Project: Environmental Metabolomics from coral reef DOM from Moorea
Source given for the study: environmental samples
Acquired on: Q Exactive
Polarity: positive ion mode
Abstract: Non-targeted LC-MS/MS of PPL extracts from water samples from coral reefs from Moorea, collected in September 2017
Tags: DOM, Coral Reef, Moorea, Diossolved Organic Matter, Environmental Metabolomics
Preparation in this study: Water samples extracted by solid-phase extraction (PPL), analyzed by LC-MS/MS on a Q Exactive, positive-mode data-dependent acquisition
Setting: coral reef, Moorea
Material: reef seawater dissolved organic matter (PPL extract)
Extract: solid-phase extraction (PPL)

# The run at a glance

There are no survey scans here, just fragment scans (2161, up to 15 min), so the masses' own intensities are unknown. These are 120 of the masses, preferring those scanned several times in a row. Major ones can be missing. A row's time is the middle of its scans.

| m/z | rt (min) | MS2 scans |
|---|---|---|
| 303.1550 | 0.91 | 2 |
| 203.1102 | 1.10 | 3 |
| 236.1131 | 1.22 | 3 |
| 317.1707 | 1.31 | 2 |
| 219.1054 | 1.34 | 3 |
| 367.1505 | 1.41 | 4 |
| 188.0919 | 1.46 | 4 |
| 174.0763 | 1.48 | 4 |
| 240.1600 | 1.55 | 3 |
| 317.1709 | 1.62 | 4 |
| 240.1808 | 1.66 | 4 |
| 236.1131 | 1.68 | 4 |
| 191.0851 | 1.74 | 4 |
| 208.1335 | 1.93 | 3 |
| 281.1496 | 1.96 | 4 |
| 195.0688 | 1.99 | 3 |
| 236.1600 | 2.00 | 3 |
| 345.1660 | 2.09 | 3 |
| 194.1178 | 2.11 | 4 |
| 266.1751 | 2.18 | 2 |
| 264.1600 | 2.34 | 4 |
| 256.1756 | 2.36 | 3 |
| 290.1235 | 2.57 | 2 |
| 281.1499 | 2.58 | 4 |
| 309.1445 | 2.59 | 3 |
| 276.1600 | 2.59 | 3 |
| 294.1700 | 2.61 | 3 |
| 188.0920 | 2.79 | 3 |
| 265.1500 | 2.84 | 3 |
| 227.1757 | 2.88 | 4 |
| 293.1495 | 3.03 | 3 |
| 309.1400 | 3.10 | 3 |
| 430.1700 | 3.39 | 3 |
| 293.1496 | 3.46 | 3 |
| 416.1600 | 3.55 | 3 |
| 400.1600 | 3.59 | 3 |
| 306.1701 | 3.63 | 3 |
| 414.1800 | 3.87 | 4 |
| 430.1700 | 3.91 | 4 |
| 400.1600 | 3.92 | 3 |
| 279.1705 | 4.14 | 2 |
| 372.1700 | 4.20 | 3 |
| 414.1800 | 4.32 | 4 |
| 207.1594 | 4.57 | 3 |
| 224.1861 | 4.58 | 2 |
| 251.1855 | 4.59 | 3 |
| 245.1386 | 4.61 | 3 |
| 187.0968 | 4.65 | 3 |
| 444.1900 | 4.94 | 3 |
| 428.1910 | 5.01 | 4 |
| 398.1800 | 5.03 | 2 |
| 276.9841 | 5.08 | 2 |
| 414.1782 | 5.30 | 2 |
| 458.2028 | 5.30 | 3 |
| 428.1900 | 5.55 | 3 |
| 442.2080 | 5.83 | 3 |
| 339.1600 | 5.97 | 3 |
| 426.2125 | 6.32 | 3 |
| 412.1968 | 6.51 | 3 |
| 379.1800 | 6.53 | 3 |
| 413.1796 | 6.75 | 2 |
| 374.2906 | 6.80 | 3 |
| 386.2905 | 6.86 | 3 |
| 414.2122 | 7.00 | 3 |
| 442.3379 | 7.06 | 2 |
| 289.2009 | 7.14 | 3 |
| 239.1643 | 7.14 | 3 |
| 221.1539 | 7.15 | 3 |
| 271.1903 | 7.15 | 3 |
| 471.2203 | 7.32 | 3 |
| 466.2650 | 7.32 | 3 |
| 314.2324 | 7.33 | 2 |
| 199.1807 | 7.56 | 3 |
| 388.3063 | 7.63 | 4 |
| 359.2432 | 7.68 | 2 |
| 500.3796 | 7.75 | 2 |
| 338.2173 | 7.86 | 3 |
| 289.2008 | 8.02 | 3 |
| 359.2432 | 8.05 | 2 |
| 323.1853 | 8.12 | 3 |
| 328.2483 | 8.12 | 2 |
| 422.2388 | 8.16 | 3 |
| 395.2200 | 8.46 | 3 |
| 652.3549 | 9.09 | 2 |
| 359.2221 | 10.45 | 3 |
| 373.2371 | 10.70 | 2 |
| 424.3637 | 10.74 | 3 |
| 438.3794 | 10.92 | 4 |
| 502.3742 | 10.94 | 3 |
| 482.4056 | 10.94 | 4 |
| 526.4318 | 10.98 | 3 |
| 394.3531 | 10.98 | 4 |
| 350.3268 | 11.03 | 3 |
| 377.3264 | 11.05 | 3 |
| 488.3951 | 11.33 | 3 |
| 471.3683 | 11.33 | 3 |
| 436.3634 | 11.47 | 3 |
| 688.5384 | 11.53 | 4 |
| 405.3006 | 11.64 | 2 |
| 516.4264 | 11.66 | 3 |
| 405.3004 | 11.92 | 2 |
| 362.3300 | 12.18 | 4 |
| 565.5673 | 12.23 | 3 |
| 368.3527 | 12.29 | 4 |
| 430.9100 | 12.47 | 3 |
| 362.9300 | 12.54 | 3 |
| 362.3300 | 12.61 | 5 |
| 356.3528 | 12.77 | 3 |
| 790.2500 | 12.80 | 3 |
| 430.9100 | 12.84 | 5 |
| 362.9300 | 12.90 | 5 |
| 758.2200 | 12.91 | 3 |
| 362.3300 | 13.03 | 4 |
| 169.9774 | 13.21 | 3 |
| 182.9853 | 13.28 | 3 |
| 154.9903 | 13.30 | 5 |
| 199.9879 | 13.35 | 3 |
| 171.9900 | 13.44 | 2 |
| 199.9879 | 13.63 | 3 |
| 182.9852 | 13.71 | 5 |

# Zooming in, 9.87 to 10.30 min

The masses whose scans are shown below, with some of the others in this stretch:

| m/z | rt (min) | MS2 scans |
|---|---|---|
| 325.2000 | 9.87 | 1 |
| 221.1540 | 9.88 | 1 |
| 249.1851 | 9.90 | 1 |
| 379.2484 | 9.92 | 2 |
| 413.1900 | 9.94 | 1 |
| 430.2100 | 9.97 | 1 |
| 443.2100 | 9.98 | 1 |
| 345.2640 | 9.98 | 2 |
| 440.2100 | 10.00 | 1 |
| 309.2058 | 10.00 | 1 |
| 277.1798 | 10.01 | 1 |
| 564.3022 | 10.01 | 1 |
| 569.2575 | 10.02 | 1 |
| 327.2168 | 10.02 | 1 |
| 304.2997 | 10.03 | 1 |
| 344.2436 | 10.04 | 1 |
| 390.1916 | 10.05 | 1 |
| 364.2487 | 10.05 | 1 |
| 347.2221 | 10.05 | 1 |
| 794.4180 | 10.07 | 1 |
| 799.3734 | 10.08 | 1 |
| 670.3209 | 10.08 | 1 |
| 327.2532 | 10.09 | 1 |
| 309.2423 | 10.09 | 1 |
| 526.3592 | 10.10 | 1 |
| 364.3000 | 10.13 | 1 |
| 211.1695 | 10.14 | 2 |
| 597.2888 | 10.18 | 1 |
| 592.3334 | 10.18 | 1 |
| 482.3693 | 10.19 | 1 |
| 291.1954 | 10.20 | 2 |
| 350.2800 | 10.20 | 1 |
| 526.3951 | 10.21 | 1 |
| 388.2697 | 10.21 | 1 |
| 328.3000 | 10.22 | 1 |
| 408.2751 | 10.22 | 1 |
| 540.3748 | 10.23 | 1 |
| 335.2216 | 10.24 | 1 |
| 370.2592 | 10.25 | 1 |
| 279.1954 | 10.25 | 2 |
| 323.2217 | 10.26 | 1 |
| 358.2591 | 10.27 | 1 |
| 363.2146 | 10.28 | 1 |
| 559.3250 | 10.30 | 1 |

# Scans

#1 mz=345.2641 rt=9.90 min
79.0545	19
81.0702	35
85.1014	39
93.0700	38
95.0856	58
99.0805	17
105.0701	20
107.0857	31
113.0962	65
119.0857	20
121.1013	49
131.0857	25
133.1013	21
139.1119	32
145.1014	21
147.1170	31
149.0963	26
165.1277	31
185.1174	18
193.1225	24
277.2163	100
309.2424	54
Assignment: Tentatively the lipid FA 18:1;O3 methyl ester (C19H36O5, [M+H]+). (p = 0.53).
Peak formulas, by exact mass:
- 309.2424: C19H33O3+ loss of 2 H2O
- 277.2163: C18H29O2+
- 185.1174: C10H17O3+
- 165.1277: C11H17O+
- 149.0963: C10H13O+
- 147.1170: C11H15+
- 145.1014: C11H13+
- 139.1119: C9H15O+
- 133.1013: C10H13+
- 131.0857: C10H11+
- 121.1013: C9H13+
- 119.0857: C9H11+
- 113.0962: C7H13O+
- 107.0857: C8H11+
- 105.0701: C8H9+
- 99.0805: C6H11O+
- 95.0856: C7H11+
- 93.0700: C7H9+
- 85.1014: C6H13+
- 81.0702: C6H9+
- 79.0545: C6H7+

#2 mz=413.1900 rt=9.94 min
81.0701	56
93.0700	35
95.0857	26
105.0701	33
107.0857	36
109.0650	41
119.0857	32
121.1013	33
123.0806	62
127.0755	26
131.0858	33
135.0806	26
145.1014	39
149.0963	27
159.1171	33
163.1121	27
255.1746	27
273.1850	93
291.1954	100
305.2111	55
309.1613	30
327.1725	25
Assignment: Low-mass fragments fit 163.1121 C11H15O+, 159.1171 C12H15+, 149.0963 C10H13O+, 145.1014 C11H13+, 135.0806 C9H11O+, 131.0858 C10H11+, 127.0755 C7H11O2+, 123.0806 C8H11O+, 121.1013 C9H13+, 119.0857 C9H11+, 109.0650 C7H9O+, 107.0857 C8H11+, 105.0701 C8H9+, 95.0857 C7H11+, 93.0700 C7H9+, 81.0701 C6H9+. Formula: undetermined. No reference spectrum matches.

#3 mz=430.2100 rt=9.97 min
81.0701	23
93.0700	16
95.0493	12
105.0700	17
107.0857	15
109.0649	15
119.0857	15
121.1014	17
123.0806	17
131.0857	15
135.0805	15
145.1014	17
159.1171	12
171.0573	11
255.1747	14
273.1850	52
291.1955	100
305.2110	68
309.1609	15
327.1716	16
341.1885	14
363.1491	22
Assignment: Low-mass fragments fit 159.1171 C12H15+, 145.1014 C11H13+, 135.0805 C9H11O+, 131.0857 C10H11+, 123.0806 C8H11O+, 121.1014 C9H13+, 119.0857 C9H11+, 109.0649 C7H9O+, 107.0857 C8H11+, 105.0700 C8H9+, 95.0493 C6H7O+, 93.0700 C7H9+, 81.0701 C6H9+. Tentative formulas, best first: C24H29N3NaO3+ 0.09. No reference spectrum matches.

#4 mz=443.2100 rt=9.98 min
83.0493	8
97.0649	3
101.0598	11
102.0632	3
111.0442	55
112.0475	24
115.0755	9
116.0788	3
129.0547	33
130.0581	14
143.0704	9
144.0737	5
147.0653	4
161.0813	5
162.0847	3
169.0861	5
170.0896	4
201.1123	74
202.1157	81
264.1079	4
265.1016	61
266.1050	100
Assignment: Low-mass fragments fit 169.0861 C9H13O3+, 143.0704 C7H11O3+, 129.0547 C6H9O3+, 115.0755 C6H11O2+, 111.0442 C6H7O2+, 101.0598 C5H9O2+, 83.0493 C5H7O+. Formula: undetermined. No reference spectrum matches.

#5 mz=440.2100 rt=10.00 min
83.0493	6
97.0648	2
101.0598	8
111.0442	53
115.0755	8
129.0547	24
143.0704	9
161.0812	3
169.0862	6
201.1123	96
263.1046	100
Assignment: Low-mass fragments fit 169.0862 C9H13O3+, 143.0704 C7H11O3+, 129.0547 C6H9O3+, 115.0755 C6H11O2+, 111.0442 C6H7O2+, 101.0598 C5H9O2+, 83.0493 C5H7O+. Formula: undetermined. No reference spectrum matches.

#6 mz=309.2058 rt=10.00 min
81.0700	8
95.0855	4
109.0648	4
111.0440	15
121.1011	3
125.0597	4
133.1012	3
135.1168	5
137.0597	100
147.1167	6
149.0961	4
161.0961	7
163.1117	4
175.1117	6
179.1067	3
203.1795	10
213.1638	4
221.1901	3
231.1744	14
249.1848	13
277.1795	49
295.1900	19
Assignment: Ion C18H29O4+, likely [M+H]+ of C18H28O4; structure open. (p = 0.80).
Peak formulas, by exact mass:
- 295.1900: C17H27O4+ loss of CH2
- 277.1795: C17H25O3+ loss of CH4O
- 249.1848: C16H25O2+ loss of C2H4O2
- 231.1744: C16H23O+ loss of C2H6O3
- 213.1638: C16H21+
- 203.1795: C15H23+
- 175.1117: C12H15O+
- 161.0961: C11H13O+
- 149.0961: C10H13O+
- 147.1167: C11H15+
- 137.0597: C8H9O2+
- 135.1168: C10H15+
- 111.0440: C6H7O2+
- 81.0700: C6H9+

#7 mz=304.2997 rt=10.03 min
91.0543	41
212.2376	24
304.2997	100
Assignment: Benzododecinium, CCCCCCCCCCCC[N+](C)(C)Cc1ccccc1 or a close isomer (C21H38N, [M]+). (p = 0.97). Likely class: Benzene and substituted derivatives.
Peak formulas, by exact mass:
- 304.2997: precursor
- 212.2376: C14H30N+ loss of C7H8
- 91.0543: C7H7+

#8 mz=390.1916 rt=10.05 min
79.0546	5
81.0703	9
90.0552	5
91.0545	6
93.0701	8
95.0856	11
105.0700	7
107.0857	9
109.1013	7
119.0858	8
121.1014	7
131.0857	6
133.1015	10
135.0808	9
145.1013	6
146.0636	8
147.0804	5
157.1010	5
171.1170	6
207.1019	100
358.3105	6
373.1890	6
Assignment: Ion C21H28NO6+, likely [M+NH4]+ of C21H24O6; structure open. (p = 0.85).
Peak formulas, by exact mass:
- 207.1019: C12H15O3+
- 171.1170: C13H15+
- 157.1010: C12H13+
- 147.0804: C10H11O+
- 145.1013: C11H13+
- 135.0808: C9H11O+
- 133.1015: C10H13+
- 131.0857: C10H11+
- 121.1014: C9H13+
- 119.0858: C9H11+
- 109.1013: C8H13+
- 107.0857: C8H11+
- 105.0700: C8H9+
- 95.0856: C7H11+
- 93.0701: C7H9+
- 91.0545: C7H7+
- 81.0703: C6H9+
- 79.0546: C6H7+

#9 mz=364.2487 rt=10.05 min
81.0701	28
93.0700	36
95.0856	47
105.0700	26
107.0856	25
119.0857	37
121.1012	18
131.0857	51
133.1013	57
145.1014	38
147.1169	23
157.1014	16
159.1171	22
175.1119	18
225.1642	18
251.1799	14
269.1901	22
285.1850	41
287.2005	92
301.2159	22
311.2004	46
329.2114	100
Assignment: Ion formula C21H34NO4+; adduct and structure open. (p = 1.00).
Peak formulas, by exact mass:
- 329.2114: C21H29O3+ loss of H2O + NH3
- 311.2004: C21H27O2+ loss of 2 H2O + NH3
- 301.2159: C20H29O2+ loss of CH5NO2
- 287.2005: C19H27O2+ loss of C2H7NO2
- 285.1850: C19H25O2+
- 269.1901: C19H25O+
- 251.1799: C19H23+
- 175.1119: C12H15O+
- 159.1171: C12H15+
- 157.1014: C12H13+
- 147.1169: C11H15+
- 145.1014: C11H13+
- 133.1013: C10H13+
- 131.0857: C10H11+
- 121.1012: C9H13+
- 119.0857: C9H11+
- 107.0856: C8H11+
- 105.0700: C8H9+
- 95.0856: C7H11+
- 93.0700: C7H9+
- 81.0701: C6H9+

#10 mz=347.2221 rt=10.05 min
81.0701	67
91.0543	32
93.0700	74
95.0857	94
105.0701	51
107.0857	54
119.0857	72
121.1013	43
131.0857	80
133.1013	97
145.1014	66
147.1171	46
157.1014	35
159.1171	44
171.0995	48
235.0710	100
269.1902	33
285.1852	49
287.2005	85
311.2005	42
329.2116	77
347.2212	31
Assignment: Ion formula C21H31O4+; adduct and structure open. (p = 1.00).
Peak formulas, by exact mass:
- 347.2212: precursor
- 329.2116: C21H29O3+ loss of H2O
- 311.2005: C21H27O2+ loss of 2 H2O
- 287.2005: C19H27O2+ loss of C2H4O2
- 285.1852: C19H25O2+ loss of C2H6O2
- 269.1902: C19H25O+ loss of C2H6O3
- 159.1171: C12H15+
- 157.1014: C12H13+
- 147.1171: C11H15+
- 145.1014: C11H13+
- 133.1013: C10H13+
- 131.0857: C10H11+
- 121.1013: C9H13+
- 119.0857: C9H11+
- 107.0857: C8H11+
- 105.0701: C8H9+
- 95.0857: C7H11+
- 93.0700: C7H9+
- 91.0543: C7H7+
- 81.0701: C6H9+

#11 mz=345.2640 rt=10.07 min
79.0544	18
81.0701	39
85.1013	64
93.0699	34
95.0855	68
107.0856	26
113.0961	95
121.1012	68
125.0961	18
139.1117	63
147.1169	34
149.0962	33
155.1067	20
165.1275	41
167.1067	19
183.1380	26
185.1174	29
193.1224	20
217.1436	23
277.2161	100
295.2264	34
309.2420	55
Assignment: Tentatively the lipid FA 18:1;O3 methyl ester (C19H36O5, [M+H]+). (p = 0.54).
Peak formulas, by exact mass:
- 309.2420: C19H33O3+ loss of 2 H2O
- 295.2264: C18H31O3+
- 277.2161: C18H29O2+
- 217.1436: C11H21O4+
- 185.1174: C10H17O3+
- 183.1380: C11H19O2+
- 167.1067: C10H15O2+
- 165.1275: C11H17O+
- 155.1067: C9H15O2+
- 149.0962: C10H13O+
- 147.1169: C11H15+
- 139.1117: C9H15O+
- 125.0961: C8H13O+
- 121.1012: C9H13+
- 113.0961: C7H13O+
- 107.0856: C8H11+
- 95.0855: C7H11+
- 93.0699: C7H9+
- 85.1013: C6H13+
- 81.0701: C6H9+
- 79.0544: C6H7+

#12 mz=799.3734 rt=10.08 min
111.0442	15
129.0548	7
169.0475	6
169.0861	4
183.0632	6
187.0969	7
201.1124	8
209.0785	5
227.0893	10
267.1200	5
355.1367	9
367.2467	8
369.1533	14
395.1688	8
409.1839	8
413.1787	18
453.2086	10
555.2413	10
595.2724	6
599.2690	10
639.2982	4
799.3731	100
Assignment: Ion C37H60NaO17+, likely [M+Na]+ of C37H60O17; structure open. (p = 0.75).
Peak formulas, by exact mass:
- 799.3731: precursor
- 639.2982: C30H48NaO13+
- 595.2724: C28H44NaO12+
- 555.2413: C25H40NaO12+
- 453.2086: C21H34NaO9+
- 413.1787: C18H30NaO9+
- 409.1839: C19H30NaO8+
- 395.1688: C18H28NaO8+
- 369.1533: C16H26NaO8+
- 367.2467: C19H36NaO5+
- 355.1367: C15H24NaO8+
- 267.1200: C12H20NaO5+
- 227.0893: C9H16NaO5+
- 209.0785: C9H14NaO4+
- 201.1124: C10H17O4+
- 187.0969: C9H15O4+
- 183.0632: C7H12NaO4+
- 169.0861: C9H13O3+
- 169.0475: C6H10NaO4+
- 129.0548: C6H9O3+
- 111.0442: C6H7O2+

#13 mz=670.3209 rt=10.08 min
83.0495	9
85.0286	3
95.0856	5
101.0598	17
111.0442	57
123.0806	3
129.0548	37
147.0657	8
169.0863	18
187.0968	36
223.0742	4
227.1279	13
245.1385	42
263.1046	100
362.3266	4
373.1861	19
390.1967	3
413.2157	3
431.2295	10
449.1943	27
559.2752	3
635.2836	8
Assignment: Low-mass fragments fit 169.0863 C9H13O3+, 147.0657 C6H11O4+, 129.0548 C6H9O3+, 111.0442 C6H7O2+, 101.0598 C5H9O2+, 83.0495 C5H7O+. Tentative formulas, best first: C34H49NNaO11+ 0.29. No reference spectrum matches.

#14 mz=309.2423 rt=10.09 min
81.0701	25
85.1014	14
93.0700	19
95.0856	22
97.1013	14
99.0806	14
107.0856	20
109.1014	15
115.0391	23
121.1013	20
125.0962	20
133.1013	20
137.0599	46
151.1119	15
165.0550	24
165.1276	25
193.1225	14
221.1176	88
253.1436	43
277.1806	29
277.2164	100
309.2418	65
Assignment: Ion formula C19H33O3+; adduct and structure open. This scan alone may not settle the call. (p = 0.98).
Peak formulas, by exact mass:
- 309.2418: precursor
- 277.2164: C18H29O2+ loss of CH4O
- 193.1225: C12H17O2+
- 165.1276: C11H17O+
- 151.1119: C10H15O+
- 137.0599: C8H9O2+
- 133.1013: C10H13+
- 125.0962: C8H13O+
- 121.1013: C9H13+
- 115.0391: C5H7O3+
- 109.1014: C8H13+
- 107.0856: C8H11+
- 99.0806: C6H11O+
- 97.1013: C7H13+
- 95.0856: C7H11+
- 93.0700: C7H9+
- 85.1014: C6H13+
- 81.0701: C6H9+

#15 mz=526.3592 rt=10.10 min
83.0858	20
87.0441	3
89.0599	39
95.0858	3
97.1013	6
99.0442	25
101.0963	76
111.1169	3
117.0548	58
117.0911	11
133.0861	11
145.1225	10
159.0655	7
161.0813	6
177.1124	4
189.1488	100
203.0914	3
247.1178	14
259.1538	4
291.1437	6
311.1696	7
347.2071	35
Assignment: [M+NH4]+ of C25H48O10; a weak lead is bis[2-[2-(2-butoxyethoxy)ethoxy]ethyl] pentanedioate, CCCCOCCOCCOCCOC(=O)CCCC(=O)OCCOCCOCCOCCCC or something close to it. (p = 0.50).
Peak formulas, by exact mass:
- 311.1696: C13H27O8+
- 247.1178: C11H19O6+
- 189.1488: C10H21O3+
- 161.0813: C7H13O4+
- 159.0655: C7H11O4+
- 145.1225: C8H17O2+
- 133.0861: C6H13O3+
- 117.0911: C6H13O2+
- 117.0548: C5H9O3+
- 101.0963: C6H13O+
- 99.0442: C5H7O2+
- 97.1013: C7H13+
- 89.0599: C4H9O2+
- 83.0858: C6H11+
Possible structures for C25H48O10 [M+NH4]+ (probability):
- bis[2-[2-(2-butoxyethoxy)ethoxy]ethyl] pentanedioate, CCCCOCCOCCOCCOC(=O)CCCC(=O)OCCOCCOCCOCCCC 0.18
- none of these 0.82

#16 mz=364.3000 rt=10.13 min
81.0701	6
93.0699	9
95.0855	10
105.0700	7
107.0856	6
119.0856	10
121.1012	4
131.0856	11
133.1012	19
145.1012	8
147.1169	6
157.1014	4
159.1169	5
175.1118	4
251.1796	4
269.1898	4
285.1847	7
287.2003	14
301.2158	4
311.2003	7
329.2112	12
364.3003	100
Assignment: Low-mass fragments fit 159.1169 C12H15+, 157.1014 C12H13+, 147.1169 C11H15+, 145.1012 C11H13+, 133.1012 C10H13+, 131.0856 C10H11+, 121.1012 C9H13+, 119.0856 C9H11+, 107.0856 C8H11+, 105.0700 C8H9+, 95.0855 C7H11+, 93.0699 C7H9+, 81.0701 C6H9+. Formula: undetermined. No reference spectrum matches.

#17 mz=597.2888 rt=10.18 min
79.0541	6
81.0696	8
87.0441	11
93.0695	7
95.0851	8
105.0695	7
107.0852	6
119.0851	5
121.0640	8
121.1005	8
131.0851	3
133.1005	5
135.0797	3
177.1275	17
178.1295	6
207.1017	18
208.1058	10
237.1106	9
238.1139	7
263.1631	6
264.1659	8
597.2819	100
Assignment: Low-mass fragments fit 131.0851 C10H11+, 119.0851 C9H11+, 107.0852 C8H11+, 105.0695 C8H9+, 93.0695 C7H9+, 87.0441 C4H7O2+, 81.0696 C6H9+, 79.0541 C6H7+. Formula: undetermined. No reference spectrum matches.

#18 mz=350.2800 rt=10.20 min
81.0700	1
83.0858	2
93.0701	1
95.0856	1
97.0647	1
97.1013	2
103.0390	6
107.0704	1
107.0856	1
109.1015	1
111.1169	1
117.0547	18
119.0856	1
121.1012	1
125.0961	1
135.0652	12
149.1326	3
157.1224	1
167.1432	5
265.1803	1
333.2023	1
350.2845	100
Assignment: Low-mass fragments fit 167.1432 C11H19O+, 149.1326 C11H17+, 135.0652 C5H11O4+, 125.0961 C8H13O+, 121.1012 C9H13+, 117.0547 C5H9O3+, 107.0856 C8H11+, 103.0390 C4H7O3+, 97.1013 C7H13+, 95.0856 C7H11+, 93.0701 C7H9+, 83.0858 C6H11+, 81.0700 C6H9+. Formula: undetermined. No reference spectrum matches.

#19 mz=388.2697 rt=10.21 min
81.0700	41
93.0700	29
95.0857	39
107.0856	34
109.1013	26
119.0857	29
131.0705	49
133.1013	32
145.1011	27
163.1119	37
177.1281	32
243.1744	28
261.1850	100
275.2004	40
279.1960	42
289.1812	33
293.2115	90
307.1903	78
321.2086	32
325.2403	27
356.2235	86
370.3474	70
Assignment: Ion C20H38NO6+, likely [M+NH4]+ of C20H34O6; structure open. (p = 0.85).
Peak formulas, by exact mass:
- 307.1903: C18H27O4+
- 293.2115: C18H29O3+
- 279.1960: C17H27O3+
- 275.2004: C18H27O2+
- 261.1850: C17H25O2+
- 243.1744: C17H23O+
- 177.1281: C12H17O+
- 163.1119: C11H15O+
- 145.1011: C11H13+
- 133.1013: C10H13+
- 131.0705: C6H11O3+
- 119.0857: C9H11+
- 109.1013: C8H13+
- 107.0856: C8H11+
- 95.0857: C7H11+
- 93.0700: C7H9+
- 81.0700: C6H9+

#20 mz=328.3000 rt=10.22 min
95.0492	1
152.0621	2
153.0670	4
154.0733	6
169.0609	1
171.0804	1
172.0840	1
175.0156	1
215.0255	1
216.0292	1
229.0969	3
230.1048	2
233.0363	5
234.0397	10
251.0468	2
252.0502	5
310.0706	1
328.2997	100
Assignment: Low-mass fragments fit 95.0492 C6H7O+. Formula: undetermined. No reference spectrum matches.

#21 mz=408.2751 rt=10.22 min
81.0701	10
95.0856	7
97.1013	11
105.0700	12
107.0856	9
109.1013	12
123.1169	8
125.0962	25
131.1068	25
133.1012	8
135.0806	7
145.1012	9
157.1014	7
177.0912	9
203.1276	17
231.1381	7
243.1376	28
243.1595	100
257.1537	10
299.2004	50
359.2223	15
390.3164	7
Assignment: Ion C23H38NO5+, likely [M+NH4]+ of C23H34O5; structure open. (p = 0.78).
Peak formulas, by exact mass:
- 359.2223: C22H31O4+
- 299.2004: C20H27O2+
- 243.1595: C13H23O4+
- 231.1381: C15H19O2+
- 203.1276: C10H19O4+
- 177.0912: C11H13O2+
- 157.1014: C12H13+
- 145.1012: C11H13+
- 135.0806: C9H11O+
- 133.1012: C10H13+
- 131.1068: C7H15O2+
- 125.0962: C8H13O+
- 123.1169: C9H15+
- 109.1013: C8H13+
- 107.0856: C8H11+
- 105.0700: C8H9+
- 97.1013: C7H13+
- 95.0856: C7H11+
- 81.0701: C6H9+

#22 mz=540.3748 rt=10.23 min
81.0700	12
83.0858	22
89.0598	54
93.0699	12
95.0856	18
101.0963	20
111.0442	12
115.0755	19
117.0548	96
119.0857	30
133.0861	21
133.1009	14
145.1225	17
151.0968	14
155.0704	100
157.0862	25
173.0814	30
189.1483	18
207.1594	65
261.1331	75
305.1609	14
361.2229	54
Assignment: [M+NH4]+ of C26H50O10; a weak lead is bis[2-[2-(2-butoxyethoxy)ethoxy]ethyl] hexanedioate, CCCCOCCOCCOCCOC(=O)CCCCC(=O)OCCOCCOCCOCCCC or something close to it. (p = 0.51).
Peak formulas, by exact mass:
- 261.1331: C12H21O6+
- 207.1594: C10H23O4+
- 189.1483: C10H21O3+
- 173.0814: C8H13O4+
- 157.0862: C8H13O3+
- 155.0704: C8H11O3+
- 151.0968: C6H15O4+
- 145.1225: C8H17O2+
- 133.1009: C10H13+
- 133.0861: C6H13O3+
- 119.0857: C9H11+
- 117.0548: C5H9O3+
- 115.0755: C6H11O2+
- 111.0442: C6H7O2+
- 101.0963: C6H13O+
- 95.0856: C7H11+
- 93.0699: C7H9+
- 89.0598: C4H9O2+
- 83.0858: C6H11+
- 81.0700: C6H9+
Possible structures for C26H50O10 [M+NH4]+ (probability):
- bis[2-[2-(2-butoxyethoxy)ethoxy]ethyl] hexanedioate, CCCCOCCOCCOCCOC(=O)CCCCC(=O)OCCOCCOCCOCCCC 0.23
- none of these 0.77

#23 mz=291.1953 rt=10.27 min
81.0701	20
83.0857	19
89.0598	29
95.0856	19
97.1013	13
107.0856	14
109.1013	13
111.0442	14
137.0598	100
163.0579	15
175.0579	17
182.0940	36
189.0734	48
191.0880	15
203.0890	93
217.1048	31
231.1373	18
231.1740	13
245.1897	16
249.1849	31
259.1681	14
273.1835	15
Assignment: Best ion formula, uncertain: C18H27O3+. (p = 0.84).
Peak formulas, by exact mass:
- 249.1849: C16H25O2+ loss of C2H2O
- 245.1897: C17H25O+ loss of CH2O2
- 231.1740: C16H23O+ loss of C2H4O2
- 231.1373: C15H19O2+ loss of C3H8O
- 182.0940: C10H14O3+•
- 137.0598: C8H9O2+
- 111.0442: C6H7O2+
- 109.1013: C8H13+
- 107.0856: C8H11+
- 97.1013: C7H13+
- 95.0856: C7H11+
- 83.0857: C6H11+
- 81.0701: C6H9+

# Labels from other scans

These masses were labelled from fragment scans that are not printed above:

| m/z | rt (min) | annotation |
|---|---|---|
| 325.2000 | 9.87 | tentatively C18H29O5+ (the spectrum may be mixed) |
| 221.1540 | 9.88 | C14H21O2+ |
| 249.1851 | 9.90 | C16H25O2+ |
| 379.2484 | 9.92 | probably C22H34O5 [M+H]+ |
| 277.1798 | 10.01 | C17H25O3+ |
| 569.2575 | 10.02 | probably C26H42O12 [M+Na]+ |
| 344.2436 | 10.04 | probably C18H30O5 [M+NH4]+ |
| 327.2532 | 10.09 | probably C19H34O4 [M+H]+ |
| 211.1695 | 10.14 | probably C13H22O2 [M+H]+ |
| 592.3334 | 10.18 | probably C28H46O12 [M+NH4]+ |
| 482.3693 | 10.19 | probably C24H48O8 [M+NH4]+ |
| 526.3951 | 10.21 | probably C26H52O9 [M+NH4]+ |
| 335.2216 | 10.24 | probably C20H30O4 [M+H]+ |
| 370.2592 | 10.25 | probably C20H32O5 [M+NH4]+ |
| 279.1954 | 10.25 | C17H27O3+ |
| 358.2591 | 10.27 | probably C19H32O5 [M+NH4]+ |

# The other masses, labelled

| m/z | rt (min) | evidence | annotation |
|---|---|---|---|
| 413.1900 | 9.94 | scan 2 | not assigned |
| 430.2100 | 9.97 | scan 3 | not assigned |
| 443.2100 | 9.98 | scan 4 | not assigned |
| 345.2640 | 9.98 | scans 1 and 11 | tentatively FA 18:1;O3 methyl ester, C19H36O5 [M+H]+ |
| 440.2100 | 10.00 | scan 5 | not assigned |
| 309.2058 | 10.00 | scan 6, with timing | probably [M+H-H2O]+ of the molecule that gives 344.2436 (C18H30O5) |
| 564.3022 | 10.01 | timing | probably [M+NH4]+ of the molecule that gives 569.2575 (C26H42O12) |
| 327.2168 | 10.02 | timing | probably [M+H]+ of the molecule that gives 344.2436 (C18H30O5) |
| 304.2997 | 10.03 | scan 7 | Benzododecinium or an isomer, C21H38N [M]+, usually a lab contaminant |
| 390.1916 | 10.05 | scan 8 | probably C21H24O6 [M+NH4]+ |
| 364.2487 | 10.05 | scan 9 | C21H34NO4+ |
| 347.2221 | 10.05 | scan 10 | C21H31O4+ |
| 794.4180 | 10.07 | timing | probably [M+NH4]+ of the molecule that gives 799.3734 (C37H60O17) |
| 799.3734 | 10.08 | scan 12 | probably C37H60O17 [M+Na]+ |
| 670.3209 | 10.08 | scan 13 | not assigned |
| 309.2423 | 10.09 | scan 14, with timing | probably [M+H-H2O]+ of the molecule that gives 327.2532 (C19H34O4) |
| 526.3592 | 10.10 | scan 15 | tentatively bis[2-[2-(2-butoxyethoxy)ethoxy]ethyl] pentanedioate or an isomer, C25H48O10 [M+NH4]+, usually a lab contaminant |
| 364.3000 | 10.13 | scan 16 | not assigned |
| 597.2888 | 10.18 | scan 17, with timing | probably [M+Na]+ of the molecule that gives 592.3334 (C28H46O12) |
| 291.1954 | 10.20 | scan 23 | tentatively C18H27O3+ |
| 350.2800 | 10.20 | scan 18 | not assigned |
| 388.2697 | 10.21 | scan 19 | probably C20H34O6 [M+NH4]+ |
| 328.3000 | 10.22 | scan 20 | not assigned |
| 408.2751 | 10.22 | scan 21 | probably C23H34O5 [M+NH4]+ |
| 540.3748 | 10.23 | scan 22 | tentatively bis[2-[2-(2-butoxyethoxy)ethoxy]ethyl] hexanedioate or an isomer, C26H50O10 [M+NH4]+, usually a lab contaminant |
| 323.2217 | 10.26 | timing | probably [M+H-H2O]+ of the molecule that gives 358.2591 (C19H32O5) |
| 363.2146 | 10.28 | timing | probably [M+Na]+ of the molecule that gives 358.2591 (C19H32O5) |
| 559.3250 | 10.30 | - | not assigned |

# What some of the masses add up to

- At 10.02 min, 2 masses probably come from one molecule, C26H42O12: 569.2575 [M+Na]+ and 564.3022 [M+NH4]+.
- At 10.04 min, 3 masses probably come from one molecule, C18H30O5: 344.2436 [M+NH4]+, 327.2168 [M+H]+ and 309.2058 [M+H-H2O]+.
- At 10.08 min, 2 masses probably come from one molecule, C37H60O17: 799.3734 [M+Na]+ and 794.4180 [M+NH4]+.
- At 10.09 min, 2 masses probably come from one molecule, C19H34O4: 327.2532 [M+H]+ and 309.2423 [M+H-H2O]+.
- At 10.18 min, 2 masses probably come from one molecule, C28H46O12: 592.3334 [M+NH4]+ and 597.2888 [M+Na]+.
- At 10.27 min, 3 masses probably come from one molecule, C19H32O5: 358.2591 [M+NH4]+, 363.2146 [M+Na]+ and 323.2217 [M+H-H2O]+.